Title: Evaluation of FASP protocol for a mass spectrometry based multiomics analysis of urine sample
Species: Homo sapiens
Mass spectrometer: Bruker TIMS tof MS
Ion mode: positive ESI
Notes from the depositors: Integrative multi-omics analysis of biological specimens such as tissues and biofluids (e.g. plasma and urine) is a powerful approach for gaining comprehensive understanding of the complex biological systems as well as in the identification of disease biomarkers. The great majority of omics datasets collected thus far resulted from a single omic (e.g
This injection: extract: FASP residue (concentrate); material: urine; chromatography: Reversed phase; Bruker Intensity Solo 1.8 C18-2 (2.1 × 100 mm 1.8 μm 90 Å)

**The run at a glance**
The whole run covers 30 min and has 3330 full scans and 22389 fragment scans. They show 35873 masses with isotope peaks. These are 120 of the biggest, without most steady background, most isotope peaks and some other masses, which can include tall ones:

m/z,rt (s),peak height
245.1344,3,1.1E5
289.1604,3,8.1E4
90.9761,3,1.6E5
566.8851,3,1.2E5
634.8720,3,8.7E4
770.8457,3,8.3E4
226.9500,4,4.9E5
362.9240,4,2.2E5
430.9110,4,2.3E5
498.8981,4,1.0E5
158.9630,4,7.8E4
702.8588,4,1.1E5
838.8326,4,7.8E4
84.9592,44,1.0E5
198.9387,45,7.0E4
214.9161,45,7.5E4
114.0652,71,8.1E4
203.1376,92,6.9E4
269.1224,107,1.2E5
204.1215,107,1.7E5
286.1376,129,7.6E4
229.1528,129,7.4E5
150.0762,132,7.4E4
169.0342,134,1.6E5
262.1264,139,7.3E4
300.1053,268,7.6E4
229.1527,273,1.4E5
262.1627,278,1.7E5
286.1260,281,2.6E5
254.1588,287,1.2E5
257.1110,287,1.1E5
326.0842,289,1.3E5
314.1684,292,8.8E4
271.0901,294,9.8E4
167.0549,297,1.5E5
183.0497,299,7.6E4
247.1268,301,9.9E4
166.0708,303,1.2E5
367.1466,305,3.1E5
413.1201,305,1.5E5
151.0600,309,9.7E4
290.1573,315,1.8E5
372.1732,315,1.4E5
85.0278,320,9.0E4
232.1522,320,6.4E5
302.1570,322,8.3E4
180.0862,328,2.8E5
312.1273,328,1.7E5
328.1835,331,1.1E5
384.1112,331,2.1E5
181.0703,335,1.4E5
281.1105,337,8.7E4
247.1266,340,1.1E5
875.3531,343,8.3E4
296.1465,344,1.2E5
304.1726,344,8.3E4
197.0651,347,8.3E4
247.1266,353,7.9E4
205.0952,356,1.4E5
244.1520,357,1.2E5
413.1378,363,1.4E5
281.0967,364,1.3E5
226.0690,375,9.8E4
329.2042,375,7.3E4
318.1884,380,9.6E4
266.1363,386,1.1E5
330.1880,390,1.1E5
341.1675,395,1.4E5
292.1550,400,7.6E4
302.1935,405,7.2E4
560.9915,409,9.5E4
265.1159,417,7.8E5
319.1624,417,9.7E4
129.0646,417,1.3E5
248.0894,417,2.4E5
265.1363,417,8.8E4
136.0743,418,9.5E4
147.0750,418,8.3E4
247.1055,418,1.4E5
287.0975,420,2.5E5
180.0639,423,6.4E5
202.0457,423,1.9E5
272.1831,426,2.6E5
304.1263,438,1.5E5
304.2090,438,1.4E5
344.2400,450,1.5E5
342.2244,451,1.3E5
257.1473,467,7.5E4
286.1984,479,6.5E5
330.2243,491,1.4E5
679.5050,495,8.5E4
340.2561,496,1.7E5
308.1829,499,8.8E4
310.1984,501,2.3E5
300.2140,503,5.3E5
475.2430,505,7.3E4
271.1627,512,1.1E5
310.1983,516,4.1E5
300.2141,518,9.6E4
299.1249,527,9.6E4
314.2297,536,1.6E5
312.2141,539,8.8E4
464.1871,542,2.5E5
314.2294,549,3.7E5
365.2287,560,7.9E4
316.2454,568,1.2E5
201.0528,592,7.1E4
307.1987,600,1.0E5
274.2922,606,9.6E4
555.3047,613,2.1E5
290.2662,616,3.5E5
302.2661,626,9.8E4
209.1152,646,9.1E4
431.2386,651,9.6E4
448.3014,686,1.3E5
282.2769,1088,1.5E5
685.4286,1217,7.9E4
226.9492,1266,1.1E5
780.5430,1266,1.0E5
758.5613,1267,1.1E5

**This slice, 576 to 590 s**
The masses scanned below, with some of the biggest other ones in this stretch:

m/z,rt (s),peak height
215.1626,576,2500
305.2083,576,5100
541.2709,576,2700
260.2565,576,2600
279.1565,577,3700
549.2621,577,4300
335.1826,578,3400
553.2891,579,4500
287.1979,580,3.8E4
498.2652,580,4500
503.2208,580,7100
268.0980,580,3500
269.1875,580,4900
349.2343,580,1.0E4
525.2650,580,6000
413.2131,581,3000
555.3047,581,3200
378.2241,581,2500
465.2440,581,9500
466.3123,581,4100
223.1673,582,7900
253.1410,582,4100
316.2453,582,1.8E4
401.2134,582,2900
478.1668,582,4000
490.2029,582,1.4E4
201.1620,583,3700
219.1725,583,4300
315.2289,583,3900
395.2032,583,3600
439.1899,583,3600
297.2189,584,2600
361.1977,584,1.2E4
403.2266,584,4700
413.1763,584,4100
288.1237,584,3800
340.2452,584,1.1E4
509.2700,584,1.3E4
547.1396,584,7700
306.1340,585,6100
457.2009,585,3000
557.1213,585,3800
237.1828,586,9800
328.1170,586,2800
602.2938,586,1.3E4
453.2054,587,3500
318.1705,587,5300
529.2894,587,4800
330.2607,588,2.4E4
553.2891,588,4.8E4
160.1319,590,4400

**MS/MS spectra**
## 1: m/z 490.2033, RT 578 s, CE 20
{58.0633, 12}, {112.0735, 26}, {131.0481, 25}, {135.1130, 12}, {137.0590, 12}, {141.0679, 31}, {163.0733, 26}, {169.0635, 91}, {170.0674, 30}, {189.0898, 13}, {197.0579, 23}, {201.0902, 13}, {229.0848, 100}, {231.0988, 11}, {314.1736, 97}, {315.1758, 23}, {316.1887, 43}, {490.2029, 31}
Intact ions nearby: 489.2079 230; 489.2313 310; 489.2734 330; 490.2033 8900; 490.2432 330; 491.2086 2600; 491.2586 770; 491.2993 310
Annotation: Losses from the precursor: C6H8O6 to 314.1736. Low-mass fragments fit 137.0590 C8H9O2+. No formula scored well. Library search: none.

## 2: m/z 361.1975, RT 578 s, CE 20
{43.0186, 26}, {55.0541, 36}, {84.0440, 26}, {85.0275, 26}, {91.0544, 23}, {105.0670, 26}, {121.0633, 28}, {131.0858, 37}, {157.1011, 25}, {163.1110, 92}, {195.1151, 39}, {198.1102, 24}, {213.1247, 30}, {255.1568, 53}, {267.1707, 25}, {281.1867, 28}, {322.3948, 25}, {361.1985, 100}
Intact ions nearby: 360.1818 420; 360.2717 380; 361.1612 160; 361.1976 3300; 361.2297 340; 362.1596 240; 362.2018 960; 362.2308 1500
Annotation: Composition C21H29O5+; not identified further.

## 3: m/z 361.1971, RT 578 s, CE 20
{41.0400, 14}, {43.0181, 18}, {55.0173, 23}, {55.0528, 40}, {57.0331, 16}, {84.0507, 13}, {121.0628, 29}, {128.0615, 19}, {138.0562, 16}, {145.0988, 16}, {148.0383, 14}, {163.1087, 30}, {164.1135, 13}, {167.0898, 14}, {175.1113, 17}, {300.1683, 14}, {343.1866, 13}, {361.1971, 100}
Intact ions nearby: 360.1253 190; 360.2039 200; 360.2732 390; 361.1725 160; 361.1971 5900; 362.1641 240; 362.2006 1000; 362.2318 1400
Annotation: Losses from the precursor: H2O to 343.1866. Low-mass fragments fit 57.0331 C3H5O+, 55.0173 C3H3O+. No formula scored well. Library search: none.

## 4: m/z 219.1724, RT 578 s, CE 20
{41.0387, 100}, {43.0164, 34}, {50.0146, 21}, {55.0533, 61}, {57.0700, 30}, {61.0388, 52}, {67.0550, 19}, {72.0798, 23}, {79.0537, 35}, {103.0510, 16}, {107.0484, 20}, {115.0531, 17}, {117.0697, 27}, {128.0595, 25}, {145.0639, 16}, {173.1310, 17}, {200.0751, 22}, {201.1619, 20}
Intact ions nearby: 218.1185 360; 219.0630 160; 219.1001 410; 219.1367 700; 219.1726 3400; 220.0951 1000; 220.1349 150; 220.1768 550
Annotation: Composition C15H23O+; not identified further. Estimated probability 0.98.
Assigned peaks: 41.0387: C3H5+ | 50.0146: C4H2+• | 55.0533: C4H7+ | 57.0700: C4H9+ | 79.0537: C6H7+ | 107.0484: C7H7O+ | 115.0531: C9H7+ | 117.0697: C9H9+ | 173.1310: C13H17+ loss of C2H6O | 201.1619: C15H21+ loss of H2O

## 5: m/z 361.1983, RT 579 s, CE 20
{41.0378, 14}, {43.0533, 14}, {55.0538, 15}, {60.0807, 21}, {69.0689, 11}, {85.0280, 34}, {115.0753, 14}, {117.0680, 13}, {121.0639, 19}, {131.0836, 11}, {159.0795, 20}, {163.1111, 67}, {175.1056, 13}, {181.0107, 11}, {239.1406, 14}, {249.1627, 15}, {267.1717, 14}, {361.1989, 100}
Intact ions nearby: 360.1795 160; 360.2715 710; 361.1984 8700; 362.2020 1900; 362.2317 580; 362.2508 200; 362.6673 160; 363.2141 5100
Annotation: Composition C21H29O5+; not identified further. This scan alone may not settle the call. Estimated probability 0.96.
Assigned peaks: 41.0378: C3H5+ | 43.0533: C3H7+ | 55.0538: C4H7+ | 69.0689: C5H9+ | 85.0280: C4H5O2+ | 115.0753: C6H11O2+ | 117.0680: C9H9+ | 121.0639: C8H9O+ | 131.0836: C10H11+ | 159.0795: C11H11O+ | 163.1111: C11H15O+ | 239.1406: C17H19O+ | 249.1627: C19H21+ | 267.1717: C19H23O+ loss of C2H6O4 | 361.1989: C21H29O5+ (precursor)

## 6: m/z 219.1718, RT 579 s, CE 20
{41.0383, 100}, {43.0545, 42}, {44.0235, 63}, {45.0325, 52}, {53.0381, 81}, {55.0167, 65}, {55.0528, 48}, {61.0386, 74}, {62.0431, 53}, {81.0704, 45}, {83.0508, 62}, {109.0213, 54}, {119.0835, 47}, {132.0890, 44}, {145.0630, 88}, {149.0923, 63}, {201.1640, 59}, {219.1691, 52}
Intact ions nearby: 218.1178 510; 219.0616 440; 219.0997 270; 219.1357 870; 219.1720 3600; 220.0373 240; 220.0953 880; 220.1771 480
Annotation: Low-mass fragments fit 53.0381 C4H5+, 41.0383 C3H5+. No formula scored well. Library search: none.

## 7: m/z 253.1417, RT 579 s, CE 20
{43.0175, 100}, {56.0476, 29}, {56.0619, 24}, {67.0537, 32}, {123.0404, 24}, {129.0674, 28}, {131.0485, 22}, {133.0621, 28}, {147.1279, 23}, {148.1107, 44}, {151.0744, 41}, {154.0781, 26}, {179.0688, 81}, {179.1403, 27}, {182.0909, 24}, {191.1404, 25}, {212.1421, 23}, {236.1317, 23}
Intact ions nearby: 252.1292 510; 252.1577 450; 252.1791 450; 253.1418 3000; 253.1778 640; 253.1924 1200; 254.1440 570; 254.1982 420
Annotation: Ion formula probably C14H21O4+. This scan alone may not settle the call.

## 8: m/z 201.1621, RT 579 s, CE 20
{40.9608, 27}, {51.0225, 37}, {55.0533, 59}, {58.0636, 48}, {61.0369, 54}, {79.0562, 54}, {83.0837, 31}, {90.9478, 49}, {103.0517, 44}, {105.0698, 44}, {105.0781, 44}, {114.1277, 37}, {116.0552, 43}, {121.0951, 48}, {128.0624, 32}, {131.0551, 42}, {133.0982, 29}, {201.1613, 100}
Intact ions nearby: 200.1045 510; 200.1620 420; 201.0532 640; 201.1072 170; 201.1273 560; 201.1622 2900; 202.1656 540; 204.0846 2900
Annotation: Composition C15H21+; not identified further. This ion alone may not settle the call. Much of the strong signal is not assigned to this ion.

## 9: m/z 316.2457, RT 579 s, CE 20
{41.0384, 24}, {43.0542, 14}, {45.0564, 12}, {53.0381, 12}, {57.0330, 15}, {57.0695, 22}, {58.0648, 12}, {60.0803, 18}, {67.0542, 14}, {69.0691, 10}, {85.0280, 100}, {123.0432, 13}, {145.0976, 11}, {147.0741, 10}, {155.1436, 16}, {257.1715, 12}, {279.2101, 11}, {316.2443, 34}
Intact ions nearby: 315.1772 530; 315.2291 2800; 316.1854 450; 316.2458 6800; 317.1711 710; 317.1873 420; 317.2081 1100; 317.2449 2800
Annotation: Lipid: CAR 10:0 (C17H33NO4, [M+H]+).
Assigned peaks: 41.0384: C3H5+ | 43.0542: C3H7+ | 53.0381: C4H5+ | 57.0330: C3H5O+ | 57.0695: C4H9+ | 58.0648: C3H8N+ | 60.0803: C3H10N+ | 67.0542: C5H7+ | 69.0691: C5H9+ | 85.0280: C4H5O2+ | 123.0432: C7H7O2+ | 316.2443: C17H34NO4+ (precursor)

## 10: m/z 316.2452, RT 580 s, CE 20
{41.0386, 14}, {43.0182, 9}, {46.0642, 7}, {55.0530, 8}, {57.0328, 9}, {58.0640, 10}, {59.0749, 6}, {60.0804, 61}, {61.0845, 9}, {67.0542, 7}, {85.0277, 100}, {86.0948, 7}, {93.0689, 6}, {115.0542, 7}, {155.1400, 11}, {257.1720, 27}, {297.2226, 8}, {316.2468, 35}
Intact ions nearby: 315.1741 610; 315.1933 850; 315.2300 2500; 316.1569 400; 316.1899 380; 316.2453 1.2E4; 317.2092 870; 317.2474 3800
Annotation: CAR 10:0, C17H33NO4, [M+H]+; acylcarnitine by its class-specific fragments. Branching and the place of the chain on the backbone are not determined.
Assigned peaks: 41.0386: C3H5+ | 43.0182: C2H3O+ | 46.0642: C2H8N+ | 55.0530: C4H7+ | 57.0328: C3H5O+ | 58.0640: C3H8N+ | 60.0804: C3H10N+ | 67.0542: C5H7+ | 85.0277: C4H5O2+ | 86.0948: C5H12N+ | 93.0689: C7H9+ | 115.0542: C9H7+ | 257.1720: C14H25O4+ loss of C3H9N | 316.2468: C17H34NO4+ (precursor)

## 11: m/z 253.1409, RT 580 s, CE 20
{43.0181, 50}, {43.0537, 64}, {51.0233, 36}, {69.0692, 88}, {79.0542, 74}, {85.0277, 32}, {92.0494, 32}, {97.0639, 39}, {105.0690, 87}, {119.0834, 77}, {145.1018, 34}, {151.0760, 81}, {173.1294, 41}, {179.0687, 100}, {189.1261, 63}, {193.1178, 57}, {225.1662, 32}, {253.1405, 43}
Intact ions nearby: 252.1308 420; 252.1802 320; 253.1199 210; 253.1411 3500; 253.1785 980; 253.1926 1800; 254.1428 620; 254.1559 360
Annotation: Ion formula probably C14H21O4+. Estimated probability 0.72.
Assigned peaks: 43.0181: C2H3O+ | 43.0537: C3H7+ | 51.0233: C4H3+ | 69.0692: C5H9+ | 79.0542: C6H7+ | 85.0277: C4H5O2+ | 97.0639: C6H9O+ | 105.0690: C8H9+ | 179.0687: C10H11O3+ loss of C4H10O | 189.1261: C13H17O+ loss of CH2O2 + H2O | 253.1405: C14H21O4+ (precursor)
Possible structures for C14H20O4 [M+H]+ (probability): CC(C)=CCCC1=CCC(C(=O)O)C(C(=O)O)C1: 0.13 | CC(C)=CCC=C1CCC(C(=O)O)C(C(=O)O)C1: 0.06 | none of these: 0.81

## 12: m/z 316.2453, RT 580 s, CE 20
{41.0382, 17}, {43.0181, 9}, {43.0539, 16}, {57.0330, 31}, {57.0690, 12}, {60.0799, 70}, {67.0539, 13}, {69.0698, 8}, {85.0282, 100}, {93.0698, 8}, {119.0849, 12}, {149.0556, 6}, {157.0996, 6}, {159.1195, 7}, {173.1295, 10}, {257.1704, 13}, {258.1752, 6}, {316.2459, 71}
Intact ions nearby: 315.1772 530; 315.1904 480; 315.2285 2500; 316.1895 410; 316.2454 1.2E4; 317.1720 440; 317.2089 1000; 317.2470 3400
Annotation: Composition C17H34NO4+; not identified further. Estimated probability 1.00.
Assigned peaks: 41.0382: C3H5+ | 43.0181: C2H3O+ | 43.0539: C3H7+ | 57.0330: C3H5O+ | 57.0690: C4H9+ | 60.0799: C3H10N+ | 67.0539: C5H7+ | 69.0698: C5H9+ | 85.0282: C4H5O2+ | 93.0698: C7H9+ | 119.0849: C9H11+ | 157.0996: C12H13+ | 316.2459: C17H34NO4+ (precursor)

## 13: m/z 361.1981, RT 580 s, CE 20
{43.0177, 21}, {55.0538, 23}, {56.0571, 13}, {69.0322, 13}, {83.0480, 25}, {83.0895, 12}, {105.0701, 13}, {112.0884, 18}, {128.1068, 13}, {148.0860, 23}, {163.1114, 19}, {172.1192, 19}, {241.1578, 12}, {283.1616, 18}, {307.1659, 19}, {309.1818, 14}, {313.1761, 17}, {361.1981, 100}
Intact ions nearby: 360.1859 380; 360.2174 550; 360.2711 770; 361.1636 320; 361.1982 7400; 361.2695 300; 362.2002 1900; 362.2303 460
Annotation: Ion formula probably C21H29O5+.

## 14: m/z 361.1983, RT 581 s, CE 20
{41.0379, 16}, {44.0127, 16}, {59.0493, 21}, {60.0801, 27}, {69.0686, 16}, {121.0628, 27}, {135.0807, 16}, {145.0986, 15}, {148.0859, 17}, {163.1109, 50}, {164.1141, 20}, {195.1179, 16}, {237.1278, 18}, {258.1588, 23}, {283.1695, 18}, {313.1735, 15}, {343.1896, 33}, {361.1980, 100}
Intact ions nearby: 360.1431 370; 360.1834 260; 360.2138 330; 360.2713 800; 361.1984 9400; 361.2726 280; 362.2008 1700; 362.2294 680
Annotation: Composition C21H29O5+; not identified further. This scan alone may not settle the call.

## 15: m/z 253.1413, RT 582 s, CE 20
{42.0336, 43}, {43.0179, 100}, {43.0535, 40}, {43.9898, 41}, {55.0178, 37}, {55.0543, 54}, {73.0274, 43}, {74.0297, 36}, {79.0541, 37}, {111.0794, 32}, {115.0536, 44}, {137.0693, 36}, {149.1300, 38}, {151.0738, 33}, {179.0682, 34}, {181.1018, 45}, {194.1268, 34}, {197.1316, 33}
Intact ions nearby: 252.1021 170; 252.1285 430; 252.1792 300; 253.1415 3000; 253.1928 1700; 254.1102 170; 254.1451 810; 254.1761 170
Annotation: Ion formula probably C14H21O4+. This scan alone may not settle the call. Estimated probability 0.74.
Assigned peaks: 43.0179: C2H3O+ | 43.0535: C3H7+ | 55.0178: C3H3O+ | 55.0543: C4H7+ | 73.0274: C3H5O2+ | 79.0541: C6H7+ | 111.0794: C7H11O+ | 115.0536: C9H7+ | 151.0738: C9H11O2+ | 179.0682: C10H11O3+ loss of C4H10O

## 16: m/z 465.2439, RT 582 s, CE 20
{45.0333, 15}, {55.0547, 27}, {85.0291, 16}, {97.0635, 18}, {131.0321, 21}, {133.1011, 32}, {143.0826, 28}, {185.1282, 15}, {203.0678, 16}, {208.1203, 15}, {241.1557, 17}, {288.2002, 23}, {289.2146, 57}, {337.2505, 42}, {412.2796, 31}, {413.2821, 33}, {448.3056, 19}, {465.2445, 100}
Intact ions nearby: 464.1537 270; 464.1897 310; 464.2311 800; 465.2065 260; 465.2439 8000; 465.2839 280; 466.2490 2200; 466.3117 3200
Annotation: Ion formula probably C25H37O8+.

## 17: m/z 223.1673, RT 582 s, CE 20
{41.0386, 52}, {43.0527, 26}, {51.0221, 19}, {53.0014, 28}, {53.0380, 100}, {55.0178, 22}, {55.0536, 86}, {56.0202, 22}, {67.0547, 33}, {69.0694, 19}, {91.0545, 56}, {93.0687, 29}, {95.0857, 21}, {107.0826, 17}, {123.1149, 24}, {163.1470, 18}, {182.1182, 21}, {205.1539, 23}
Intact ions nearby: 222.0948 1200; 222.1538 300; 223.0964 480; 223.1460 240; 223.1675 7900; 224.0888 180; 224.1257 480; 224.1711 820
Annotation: Composition C14H23O2+; not identified further. Estimated probability 0.97.
Assigned peaks: 41.0386: C3H5+ | 51.0221: C4H3+ | 53.0014: C3HO+ | 53.0380: C4H5+ | 55.0178: C3H3O+ | 55.0536: C4H7+ | 67.0547: C5H7+ | 69.0694: C5H9+ | 91.0545: C7H7+ | 93.0687: C7H9+ | 95.0857: C7H11+ | 163.1470: C12H19+ loss of C2H4O2

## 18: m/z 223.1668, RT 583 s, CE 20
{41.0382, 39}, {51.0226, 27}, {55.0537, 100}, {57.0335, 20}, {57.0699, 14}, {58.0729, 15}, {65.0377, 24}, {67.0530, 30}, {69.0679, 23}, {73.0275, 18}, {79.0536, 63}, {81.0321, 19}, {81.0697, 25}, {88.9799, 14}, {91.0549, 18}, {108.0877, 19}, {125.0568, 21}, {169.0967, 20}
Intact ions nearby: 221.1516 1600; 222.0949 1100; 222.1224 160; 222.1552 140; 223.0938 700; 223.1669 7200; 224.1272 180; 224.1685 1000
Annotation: Ion formula probably C14H23O2+. Estimated probability 0.68.
Assigned peaks: 41.0382: C3H5+ | 51.0226: C4H3+ | 55.0537: C4H7+ | 57.0335: C3H5O+ | 57.0699: C4H9+ | 65.0377: C5H5+ | 67.0530: C5H7+ | 73.0275: C3H5O2+ | 79.0536: C6H7+ | 81.0321: C5H5O+ | 81.0697: C6H9+

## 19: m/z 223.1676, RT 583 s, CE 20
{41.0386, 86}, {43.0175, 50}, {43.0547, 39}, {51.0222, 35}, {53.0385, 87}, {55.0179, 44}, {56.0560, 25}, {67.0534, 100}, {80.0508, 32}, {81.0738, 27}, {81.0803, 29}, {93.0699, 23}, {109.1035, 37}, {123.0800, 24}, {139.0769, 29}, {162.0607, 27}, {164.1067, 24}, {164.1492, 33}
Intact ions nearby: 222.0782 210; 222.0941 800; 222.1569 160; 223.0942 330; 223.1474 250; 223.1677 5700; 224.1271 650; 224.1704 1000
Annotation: Ion formula probably C14H23O2+. Estimated probability 0.87.
Assigned peaks: 41.0386: C3H5+ | 43.0175: C2H3O+ | 43.0547: C3H7+ | 51.0222: C4H3+ | 53.0385: C4H5+ | 55.0179: C3H3O+ | 67.0534: C5H7+ | 93.0699: C7H9+ | 123.0800: C8H11O+

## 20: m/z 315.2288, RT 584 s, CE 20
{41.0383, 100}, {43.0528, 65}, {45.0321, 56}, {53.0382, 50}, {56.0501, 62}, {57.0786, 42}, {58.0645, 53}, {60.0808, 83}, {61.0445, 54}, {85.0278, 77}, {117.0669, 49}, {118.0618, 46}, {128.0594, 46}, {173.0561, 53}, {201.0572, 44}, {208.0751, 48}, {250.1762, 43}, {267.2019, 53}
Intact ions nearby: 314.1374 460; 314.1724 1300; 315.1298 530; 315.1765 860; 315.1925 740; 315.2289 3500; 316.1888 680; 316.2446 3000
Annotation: Ion formula probably C21H31O2+. Much of the strong signal is not assigned to this ion.

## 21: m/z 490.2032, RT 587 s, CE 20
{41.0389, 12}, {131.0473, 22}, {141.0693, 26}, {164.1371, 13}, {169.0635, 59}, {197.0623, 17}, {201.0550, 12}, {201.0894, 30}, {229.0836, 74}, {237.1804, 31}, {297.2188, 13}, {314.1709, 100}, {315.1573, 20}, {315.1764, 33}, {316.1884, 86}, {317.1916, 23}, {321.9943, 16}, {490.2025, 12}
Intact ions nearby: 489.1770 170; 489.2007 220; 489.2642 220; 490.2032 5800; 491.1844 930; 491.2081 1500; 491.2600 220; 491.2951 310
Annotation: Low-mass fragments fit 141.0693 C11H9+. No formula scored well. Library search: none.

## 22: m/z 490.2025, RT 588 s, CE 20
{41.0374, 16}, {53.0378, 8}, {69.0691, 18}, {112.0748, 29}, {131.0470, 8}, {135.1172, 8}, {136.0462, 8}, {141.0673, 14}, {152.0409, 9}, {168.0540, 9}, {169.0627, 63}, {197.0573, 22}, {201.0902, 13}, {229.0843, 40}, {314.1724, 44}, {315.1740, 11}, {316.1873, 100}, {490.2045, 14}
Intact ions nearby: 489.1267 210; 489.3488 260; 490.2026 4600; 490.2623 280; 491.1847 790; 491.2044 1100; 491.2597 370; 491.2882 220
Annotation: Losses from the precursor: C6H8O6 to 314.1724. Low-mass fragments fit 168.0540 C10H6N3+, 112.0748 C6H10NO+, 69.0691 C5H9+, 53.0378 C4H5+. No formula scored well. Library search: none.

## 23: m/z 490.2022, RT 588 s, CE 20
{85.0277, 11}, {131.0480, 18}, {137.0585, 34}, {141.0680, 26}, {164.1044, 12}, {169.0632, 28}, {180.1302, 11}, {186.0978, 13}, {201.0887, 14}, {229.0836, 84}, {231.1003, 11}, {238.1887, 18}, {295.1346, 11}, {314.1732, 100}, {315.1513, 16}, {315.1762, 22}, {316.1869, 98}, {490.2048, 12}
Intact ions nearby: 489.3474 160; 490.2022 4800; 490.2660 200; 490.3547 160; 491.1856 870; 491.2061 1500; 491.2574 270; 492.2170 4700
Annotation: Ion formula probably C25H32NO9+. Estimated probability 0.63.
Assigned peaks: 85.0277: C4H5O2+ | 131.0480: C9H7O+ | 137.0585: C8H9O2+ | 141.0680: C11H9+ | 169.0632: C12H9O+ | 201.0887: C13H13O2+ | 229.0836: C14H13O3+ | 231.1003: C14H15O3+ | 314.1732: C19H24NO3+ | 490.2048: C25H32NO9+ (precursor)

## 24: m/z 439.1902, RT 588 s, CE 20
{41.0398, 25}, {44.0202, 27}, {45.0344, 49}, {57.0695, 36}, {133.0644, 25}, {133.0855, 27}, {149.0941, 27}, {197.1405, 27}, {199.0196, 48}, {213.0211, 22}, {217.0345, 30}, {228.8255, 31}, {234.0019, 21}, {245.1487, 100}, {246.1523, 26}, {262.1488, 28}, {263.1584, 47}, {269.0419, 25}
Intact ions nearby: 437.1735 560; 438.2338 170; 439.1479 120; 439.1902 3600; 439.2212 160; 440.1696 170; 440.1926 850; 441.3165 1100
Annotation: Ion formula probably C20H32NaO9+.

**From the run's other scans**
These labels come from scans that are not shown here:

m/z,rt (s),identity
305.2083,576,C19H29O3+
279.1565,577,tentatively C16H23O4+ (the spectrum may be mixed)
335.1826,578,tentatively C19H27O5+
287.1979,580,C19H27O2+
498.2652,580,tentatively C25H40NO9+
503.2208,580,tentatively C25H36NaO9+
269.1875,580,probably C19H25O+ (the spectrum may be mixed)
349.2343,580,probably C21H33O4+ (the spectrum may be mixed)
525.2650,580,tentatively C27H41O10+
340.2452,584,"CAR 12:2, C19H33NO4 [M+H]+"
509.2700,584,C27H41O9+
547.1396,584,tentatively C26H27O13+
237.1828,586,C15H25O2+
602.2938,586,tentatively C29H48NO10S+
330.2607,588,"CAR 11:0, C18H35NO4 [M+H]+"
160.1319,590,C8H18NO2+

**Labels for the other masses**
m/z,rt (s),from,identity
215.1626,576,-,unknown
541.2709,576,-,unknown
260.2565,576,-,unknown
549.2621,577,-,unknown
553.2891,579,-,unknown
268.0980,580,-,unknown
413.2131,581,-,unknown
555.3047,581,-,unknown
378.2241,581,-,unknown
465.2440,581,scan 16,tentatively C25H37O8+
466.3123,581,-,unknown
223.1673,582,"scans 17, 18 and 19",C14H23O2+
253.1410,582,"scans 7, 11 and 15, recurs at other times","tentatively C14H21O4+ (perhaps background, or a peak's tail)"
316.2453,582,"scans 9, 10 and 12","CAR 10:0, C17H33NO4 [M+H]+"
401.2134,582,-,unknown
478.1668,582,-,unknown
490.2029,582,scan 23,tentatively C25H32NO9+
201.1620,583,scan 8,probably C15H21+ (the spectrum may be mixed)
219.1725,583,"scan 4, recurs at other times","C15H23O+ (perhaps background, or a peak's tail)"
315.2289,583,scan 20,tentatively C21H31O2+ (the spectrum may be mixed)
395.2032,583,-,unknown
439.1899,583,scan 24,tentatively C20H32NaO9+
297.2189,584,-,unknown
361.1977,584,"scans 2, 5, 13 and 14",probably C21H29O5+
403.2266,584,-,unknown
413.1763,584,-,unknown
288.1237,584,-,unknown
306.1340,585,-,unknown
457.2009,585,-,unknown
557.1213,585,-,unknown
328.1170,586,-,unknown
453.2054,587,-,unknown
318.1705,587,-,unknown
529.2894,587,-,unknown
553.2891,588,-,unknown